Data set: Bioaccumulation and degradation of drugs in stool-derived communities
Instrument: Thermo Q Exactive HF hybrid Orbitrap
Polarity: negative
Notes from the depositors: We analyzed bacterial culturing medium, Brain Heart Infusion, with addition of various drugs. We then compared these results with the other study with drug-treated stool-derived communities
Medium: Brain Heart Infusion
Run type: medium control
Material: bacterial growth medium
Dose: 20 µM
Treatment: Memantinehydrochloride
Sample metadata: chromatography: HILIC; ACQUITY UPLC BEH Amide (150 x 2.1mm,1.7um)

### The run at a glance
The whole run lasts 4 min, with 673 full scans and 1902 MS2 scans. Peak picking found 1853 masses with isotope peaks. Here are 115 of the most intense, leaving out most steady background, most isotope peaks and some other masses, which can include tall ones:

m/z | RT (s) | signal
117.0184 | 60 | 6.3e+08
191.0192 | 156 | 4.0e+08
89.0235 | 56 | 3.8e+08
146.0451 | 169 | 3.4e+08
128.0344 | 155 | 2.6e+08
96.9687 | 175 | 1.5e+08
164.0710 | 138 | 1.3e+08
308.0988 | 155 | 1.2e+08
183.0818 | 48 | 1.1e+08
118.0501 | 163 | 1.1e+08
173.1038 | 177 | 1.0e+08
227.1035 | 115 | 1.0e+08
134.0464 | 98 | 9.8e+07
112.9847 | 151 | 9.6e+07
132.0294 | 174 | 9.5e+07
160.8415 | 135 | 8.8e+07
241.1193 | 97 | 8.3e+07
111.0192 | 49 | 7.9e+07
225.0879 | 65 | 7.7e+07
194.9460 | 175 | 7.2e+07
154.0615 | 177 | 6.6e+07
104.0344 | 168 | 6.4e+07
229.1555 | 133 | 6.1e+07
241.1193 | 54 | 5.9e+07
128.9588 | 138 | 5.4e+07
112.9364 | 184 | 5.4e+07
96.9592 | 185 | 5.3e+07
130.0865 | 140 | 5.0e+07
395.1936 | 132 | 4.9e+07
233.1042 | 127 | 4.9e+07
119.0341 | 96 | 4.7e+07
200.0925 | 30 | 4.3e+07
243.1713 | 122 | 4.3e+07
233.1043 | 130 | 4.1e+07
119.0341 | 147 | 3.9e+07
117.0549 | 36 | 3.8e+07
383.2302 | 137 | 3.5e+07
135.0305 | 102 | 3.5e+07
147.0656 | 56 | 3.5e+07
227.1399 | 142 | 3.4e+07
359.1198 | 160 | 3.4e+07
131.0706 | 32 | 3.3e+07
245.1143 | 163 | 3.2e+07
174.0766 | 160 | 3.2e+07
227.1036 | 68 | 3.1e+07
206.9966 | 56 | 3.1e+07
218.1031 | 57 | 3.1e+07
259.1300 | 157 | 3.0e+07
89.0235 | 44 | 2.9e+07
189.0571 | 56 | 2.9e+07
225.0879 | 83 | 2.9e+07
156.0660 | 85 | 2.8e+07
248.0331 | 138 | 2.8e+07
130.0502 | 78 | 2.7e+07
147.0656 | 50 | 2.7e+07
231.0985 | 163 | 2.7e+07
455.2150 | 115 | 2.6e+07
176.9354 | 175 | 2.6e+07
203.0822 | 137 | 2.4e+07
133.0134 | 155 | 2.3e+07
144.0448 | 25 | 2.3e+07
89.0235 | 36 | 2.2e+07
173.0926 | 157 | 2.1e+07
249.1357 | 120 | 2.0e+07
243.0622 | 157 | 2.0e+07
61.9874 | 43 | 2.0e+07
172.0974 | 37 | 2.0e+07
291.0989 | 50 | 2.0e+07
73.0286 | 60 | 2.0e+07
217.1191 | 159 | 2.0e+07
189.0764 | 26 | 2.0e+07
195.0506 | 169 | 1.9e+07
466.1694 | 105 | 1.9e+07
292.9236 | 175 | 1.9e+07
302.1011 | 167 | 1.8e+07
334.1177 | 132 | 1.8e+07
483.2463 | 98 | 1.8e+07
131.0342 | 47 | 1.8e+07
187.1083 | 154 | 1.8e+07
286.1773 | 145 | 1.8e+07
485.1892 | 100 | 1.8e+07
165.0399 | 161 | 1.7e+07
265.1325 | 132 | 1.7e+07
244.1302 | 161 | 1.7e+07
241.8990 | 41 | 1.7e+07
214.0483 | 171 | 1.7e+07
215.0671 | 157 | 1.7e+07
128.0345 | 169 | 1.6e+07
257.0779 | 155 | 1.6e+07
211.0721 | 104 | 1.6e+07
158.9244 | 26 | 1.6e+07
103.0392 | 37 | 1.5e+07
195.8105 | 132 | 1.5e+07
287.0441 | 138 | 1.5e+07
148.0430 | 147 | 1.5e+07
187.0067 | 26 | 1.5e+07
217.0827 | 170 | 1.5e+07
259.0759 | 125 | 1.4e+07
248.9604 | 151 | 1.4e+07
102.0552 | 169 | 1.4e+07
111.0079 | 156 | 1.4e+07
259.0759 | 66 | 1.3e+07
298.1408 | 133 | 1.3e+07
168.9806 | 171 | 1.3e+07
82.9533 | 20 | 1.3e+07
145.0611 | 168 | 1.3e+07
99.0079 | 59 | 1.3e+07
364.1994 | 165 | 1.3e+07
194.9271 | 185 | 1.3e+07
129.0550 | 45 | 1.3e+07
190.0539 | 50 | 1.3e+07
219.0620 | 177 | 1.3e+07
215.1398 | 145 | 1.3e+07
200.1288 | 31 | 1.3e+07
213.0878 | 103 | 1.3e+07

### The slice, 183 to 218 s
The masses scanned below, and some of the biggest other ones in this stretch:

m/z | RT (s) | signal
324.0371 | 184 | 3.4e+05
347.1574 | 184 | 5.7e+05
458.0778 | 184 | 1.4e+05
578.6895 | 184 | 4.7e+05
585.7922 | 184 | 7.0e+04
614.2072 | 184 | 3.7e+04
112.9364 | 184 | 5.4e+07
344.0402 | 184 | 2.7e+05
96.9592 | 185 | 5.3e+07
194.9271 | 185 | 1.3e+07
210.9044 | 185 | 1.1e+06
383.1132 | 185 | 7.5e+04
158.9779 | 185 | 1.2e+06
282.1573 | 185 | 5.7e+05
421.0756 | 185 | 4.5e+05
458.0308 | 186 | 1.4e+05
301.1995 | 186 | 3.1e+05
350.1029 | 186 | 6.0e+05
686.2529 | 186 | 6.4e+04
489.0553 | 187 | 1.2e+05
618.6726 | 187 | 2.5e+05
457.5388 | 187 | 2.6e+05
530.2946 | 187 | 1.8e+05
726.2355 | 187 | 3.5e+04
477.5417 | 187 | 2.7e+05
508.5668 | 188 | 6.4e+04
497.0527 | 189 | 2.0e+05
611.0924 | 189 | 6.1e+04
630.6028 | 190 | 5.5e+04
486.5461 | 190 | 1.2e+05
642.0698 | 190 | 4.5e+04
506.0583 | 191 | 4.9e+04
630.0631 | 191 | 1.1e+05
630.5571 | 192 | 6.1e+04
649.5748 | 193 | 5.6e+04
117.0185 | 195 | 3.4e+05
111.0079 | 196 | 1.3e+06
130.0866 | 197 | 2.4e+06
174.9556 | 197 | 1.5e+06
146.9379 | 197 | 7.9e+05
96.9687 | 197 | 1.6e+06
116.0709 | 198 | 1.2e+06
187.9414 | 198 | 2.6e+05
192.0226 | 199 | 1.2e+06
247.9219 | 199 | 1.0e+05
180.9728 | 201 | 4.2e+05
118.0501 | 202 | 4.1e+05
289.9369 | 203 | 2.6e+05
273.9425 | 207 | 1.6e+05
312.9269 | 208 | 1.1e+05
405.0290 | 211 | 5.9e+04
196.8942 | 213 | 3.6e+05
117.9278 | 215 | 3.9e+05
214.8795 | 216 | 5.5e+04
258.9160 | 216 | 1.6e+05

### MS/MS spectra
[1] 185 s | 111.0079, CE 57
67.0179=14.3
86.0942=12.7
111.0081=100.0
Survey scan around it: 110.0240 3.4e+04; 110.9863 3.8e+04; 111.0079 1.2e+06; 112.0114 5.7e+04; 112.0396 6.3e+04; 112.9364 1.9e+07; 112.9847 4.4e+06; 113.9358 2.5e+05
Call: Ion C5H3O3-, likely [M-H]- of C5H4O3; structure open. A better scan would help confirm this. Estimated probability 0.81.
Structure candidates for C5H4O3 [M-H]-, most likely first: 3-Furoic acid, O=C(O)c1ccoc1 (0.06); 2-Furoic acid, O=C(O)c1ccco1 (0.04); not listed (0.90)
Peak assignments: 111.0081: precursor; 67.0179: C4H3O- loss of CO2

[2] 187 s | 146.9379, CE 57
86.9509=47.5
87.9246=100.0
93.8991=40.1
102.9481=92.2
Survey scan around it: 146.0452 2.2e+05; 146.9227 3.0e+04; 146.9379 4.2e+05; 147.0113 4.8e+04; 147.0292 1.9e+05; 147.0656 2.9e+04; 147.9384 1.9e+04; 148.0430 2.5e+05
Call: Reads as inorganic or metal-containing ion. Estimated probability 0.65.

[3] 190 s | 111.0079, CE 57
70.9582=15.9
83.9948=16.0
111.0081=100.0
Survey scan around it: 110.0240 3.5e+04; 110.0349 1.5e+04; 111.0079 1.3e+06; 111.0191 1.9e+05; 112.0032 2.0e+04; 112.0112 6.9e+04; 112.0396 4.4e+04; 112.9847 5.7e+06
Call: Ion formula C5H3O3-; adduct and structure open. A better scan would help confirm this.

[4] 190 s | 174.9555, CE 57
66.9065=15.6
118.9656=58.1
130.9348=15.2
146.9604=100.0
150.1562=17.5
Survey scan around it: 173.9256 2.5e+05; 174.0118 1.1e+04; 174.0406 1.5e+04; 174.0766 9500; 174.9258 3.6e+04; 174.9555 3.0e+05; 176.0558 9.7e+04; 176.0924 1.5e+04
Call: Reads as inorganic or metal-containing ion. Estimated probability 0.65.

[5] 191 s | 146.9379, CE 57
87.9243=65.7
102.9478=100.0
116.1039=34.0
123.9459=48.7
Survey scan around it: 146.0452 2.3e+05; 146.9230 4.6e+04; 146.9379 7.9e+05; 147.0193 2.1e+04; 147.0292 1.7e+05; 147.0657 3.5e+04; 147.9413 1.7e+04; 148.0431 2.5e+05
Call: Likely iron adduct ion: FeC2H3O4-. Estimated probability 0.96.

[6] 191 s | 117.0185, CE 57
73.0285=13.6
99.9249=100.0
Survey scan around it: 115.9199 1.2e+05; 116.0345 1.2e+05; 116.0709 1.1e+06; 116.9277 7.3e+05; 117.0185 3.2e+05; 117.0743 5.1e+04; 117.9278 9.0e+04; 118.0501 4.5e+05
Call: Ion formula C4H5O4-; adduct and structure open. The spectrum may be mixed.

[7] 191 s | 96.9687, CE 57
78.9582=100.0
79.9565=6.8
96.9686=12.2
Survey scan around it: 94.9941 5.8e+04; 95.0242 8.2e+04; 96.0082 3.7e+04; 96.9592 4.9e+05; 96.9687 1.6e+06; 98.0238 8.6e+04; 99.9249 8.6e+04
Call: Ion formula probably CH2ClO3-. A better scan would help confirm this. Estimated probability 0.79.
Peak assignments: 96.9686: precursor; 78.9582: CClO2- loss of H2O

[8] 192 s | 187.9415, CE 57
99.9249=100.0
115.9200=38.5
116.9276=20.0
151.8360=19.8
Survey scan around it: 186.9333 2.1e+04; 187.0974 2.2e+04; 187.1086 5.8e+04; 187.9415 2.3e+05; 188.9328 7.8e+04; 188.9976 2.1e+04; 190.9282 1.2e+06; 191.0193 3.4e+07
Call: Reads as inorganic or metal-containing ion. Estimated probability 0.80.

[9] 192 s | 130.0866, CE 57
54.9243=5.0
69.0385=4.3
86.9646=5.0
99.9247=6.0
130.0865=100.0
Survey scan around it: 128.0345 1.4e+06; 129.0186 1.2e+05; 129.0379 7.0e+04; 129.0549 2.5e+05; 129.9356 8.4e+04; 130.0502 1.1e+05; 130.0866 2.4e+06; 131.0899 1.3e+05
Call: Ion formula probably C6H12NO2-. A better scan would help confirm this.

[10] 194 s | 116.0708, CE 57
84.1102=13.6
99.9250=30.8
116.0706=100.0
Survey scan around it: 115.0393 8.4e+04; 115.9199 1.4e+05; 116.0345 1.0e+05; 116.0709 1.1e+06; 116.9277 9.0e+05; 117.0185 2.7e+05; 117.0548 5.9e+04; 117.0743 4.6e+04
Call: Ion formula C5H10NO2-; adduct and structure open. A better scan would help confirm this.

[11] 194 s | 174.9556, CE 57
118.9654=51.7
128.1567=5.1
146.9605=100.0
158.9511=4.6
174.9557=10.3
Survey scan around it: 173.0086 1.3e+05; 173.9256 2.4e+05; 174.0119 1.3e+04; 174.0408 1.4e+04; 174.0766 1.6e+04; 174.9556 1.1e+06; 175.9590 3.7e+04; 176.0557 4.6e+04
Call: Reads as inorganic or metal-containing ion. A better scan would help confirm this. Estimated probability 0.78.

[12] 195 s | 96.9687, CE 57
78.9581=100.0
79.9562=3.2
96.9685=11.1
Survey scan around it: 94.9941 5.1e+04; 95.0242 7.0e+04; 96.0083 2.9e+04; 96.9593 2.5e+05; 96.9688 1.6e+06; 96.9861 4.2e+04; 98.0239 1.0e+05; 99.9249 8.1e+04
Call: Ion formula probably CH2ClO3-. A better scan would help confirm this. Estimated probability 0.79.
Peak assignments: 96.9685: precursor; 78.9581: CClO2- loss of H2O

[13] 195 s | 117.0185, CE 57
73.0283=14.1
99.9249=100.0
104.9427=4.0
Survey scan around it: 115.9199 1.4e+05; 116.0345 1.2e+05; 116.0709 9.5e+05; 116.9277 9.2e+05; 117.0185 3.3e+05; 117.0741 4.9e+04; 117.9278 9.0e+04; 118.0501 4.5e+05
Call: Ion formula probably C4H5O4-. The spectrum may be mixed.

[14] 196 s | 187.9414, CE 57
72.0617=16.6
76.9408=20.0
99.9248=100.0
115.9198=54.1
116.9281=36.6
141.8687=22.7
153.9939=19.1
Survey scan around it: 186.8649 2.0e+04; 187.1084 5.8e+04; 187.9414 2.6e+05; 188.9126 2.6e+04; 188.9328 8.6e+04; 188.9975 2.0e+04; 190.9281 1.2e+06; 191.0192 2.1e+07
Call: Reads as inorganic or metal-containing ion. Estimated probability 0.80.

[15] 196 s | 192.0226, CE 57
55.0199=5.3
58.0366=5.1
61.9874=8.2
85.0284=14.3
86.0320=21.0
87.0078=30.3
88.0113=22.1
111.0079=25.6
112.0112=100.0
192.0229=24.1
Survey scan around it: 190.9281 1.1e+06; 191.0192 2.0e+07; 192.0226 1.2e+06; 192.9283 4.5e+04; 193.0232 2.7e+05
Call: Ion formula C6H7O7-; adduct and structure open. The selected precursor is its M+1 isotope peak.

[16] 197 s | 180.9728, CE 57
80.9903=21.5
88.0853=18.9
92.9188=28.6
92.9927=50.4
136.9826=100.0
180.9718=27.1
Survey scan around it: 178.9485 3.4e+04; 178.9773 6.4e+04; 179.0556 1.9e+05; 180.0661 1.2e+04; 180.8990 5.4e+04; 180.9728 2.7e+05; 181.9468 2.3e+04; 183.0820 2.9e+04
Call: [M-H+HCOONa]- of C2HF3O2, probably Trifluoroacetic acid, O=C(O)C(F)(F)F. Estimated probability 0.71. Class: Carboxylic acids and derivatives. This ion alone may not settle the call.
Peak assignments: 180.9718: precursor; 136.9826: C2HF3NaO2- loss of CO2

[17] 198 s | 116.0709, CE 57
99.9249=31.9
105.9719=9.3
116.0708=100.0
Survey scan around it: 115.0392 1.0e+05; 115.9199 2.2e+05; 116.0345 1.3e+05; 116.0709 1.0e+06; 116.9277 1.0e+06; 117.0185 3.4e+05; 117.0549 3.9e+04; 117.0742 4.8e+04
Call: Ion formula C5H10NO2-; adduct and structure open. A better scan would help confirm this.

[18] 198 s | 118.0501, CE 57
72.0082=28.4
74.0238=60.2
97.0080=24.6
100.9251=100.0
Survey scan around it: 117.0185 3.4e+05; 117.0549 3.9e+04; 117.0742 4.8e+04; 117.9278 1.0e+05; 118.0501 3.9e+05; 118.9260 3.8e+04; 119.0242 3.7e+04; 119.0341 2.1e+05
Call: Ion formula C4H8NO3-; adduct and structure open.

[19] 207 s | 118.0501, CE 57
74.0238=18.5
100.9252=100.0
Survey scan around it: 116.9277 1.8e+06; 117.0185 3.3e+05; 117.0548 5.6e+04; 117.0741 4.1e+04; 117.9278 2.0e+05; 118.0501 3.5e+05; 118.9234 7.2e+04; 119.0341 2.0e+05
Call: Ion formula C4H8NO3-; adduct and structure open. A better scan would help confirm this.

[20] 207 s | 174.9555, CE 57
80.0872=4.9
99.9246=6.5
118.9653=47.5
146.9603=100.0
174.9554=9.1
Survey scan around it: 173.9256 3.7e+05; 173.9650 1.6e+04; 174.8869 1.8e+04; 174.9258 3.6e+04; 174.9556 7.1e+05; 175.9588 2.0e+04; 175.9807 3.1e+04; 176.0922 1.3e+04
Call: Likely calcium adduct ion: CaC3H3O6-. Estimated probability 0.89.

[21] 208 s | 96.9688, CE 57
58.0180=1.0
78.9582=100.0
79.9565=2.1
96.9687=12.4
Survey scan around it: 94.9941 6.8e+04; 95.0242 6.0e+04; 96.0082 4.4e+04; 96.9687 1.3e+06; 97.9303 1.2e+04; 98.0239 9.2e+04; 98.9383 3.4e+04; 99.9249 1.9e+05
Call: Ion formula probably CH2ClO3-. A better scan would help confirm this. Estimated probability 0.79.
Peak assignments: 96.9687: precursor; 78.9582: CClO2- loss of H2O

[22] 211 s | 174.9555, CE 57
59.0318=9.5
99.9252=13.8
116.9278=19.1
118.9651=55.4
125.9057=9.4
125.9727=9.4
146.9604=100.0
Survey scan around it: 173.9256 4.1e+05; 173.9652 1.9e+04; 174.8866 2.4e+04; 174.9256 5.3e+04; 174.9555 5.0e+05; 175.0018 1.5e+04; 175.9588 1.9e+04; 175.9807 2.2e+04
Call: Likely calcium adduct ion: CaC3H3O6-. Estimated probability 0.89.

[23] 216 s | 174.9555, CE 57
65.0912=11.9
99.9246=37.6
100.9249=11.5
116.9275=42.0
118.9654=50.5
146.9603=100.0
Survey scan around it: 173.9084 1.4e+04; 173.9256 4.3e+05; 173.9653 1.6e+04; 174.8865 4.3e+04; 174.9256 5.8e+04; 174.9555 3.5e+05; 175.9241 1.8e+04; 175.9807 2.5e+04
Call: Reads as inorganic or metal-containing ion. Estimated probability 0.80.

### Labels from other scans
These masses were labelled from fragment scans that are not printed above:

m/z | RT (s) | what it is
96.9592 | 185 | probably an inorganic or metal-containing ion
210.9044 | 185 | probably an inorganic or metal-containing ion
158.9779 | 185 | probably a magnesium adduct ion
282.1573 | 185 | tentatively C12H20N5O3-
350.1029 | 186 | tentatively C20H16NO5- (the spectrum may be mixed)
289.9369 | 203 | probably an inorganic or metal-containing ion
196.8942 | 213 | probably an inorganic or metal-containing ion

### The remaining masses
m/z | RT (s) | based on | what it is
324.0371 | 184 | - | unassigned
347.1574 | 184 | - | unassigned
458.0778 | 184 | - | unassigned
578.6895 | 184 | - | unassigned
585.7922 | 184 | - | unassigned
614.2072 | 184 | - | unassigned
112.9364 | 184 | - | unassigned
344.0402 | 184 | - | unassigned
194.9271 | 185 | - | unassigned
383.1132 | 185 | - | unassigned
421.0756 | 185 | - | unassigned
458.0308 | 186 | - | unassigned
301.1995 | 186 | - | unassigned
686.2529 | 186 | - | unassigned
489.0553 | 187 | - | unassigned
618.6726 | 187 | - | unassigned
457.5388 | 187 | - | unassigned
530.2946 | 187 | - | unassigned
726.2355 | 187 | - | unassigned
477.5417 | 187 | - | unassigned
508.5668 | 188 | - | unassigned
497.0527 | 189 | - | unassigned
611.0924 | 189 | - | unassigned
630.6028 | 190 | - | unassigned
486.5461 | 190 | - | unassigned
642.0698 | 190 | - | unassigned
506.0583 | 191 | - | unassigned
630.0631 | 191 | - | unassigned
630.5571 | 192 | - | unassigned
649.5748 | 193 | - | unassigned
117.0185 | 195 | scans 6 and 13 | probably C4H5O4- (the spectrum may be mixed)
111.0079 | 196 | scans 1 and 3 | probably C5H4O3 [M-H]-
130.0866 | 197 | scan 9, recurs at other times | tentatively C6H12NO2- (perhaps background, or a peak's tail)
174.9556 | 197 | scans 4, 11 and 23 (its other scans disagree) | probably an inorganic or metal-containing ion
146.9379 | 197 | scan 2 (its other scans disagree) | probably an inorganic or metal-containing ion
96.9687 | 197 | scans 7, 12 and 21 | tentatively CH2ClO3-
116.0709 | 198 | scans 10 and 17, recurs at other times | probably C5H10NO2- (perhaps background, or a peak's tail)
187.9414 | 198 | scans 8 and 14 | probably an inorganic or metal-containing ion
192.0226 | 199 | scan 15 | perhaps an isotope peak of C6H7O7-
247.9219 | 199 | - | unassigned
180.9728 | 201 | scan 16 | likely Trifluoroacetic acid, C2HF3O2 [M-H+HCOONa]-, usually a lab contaminant
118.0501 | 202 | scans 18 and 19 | probably C4H8NO3-
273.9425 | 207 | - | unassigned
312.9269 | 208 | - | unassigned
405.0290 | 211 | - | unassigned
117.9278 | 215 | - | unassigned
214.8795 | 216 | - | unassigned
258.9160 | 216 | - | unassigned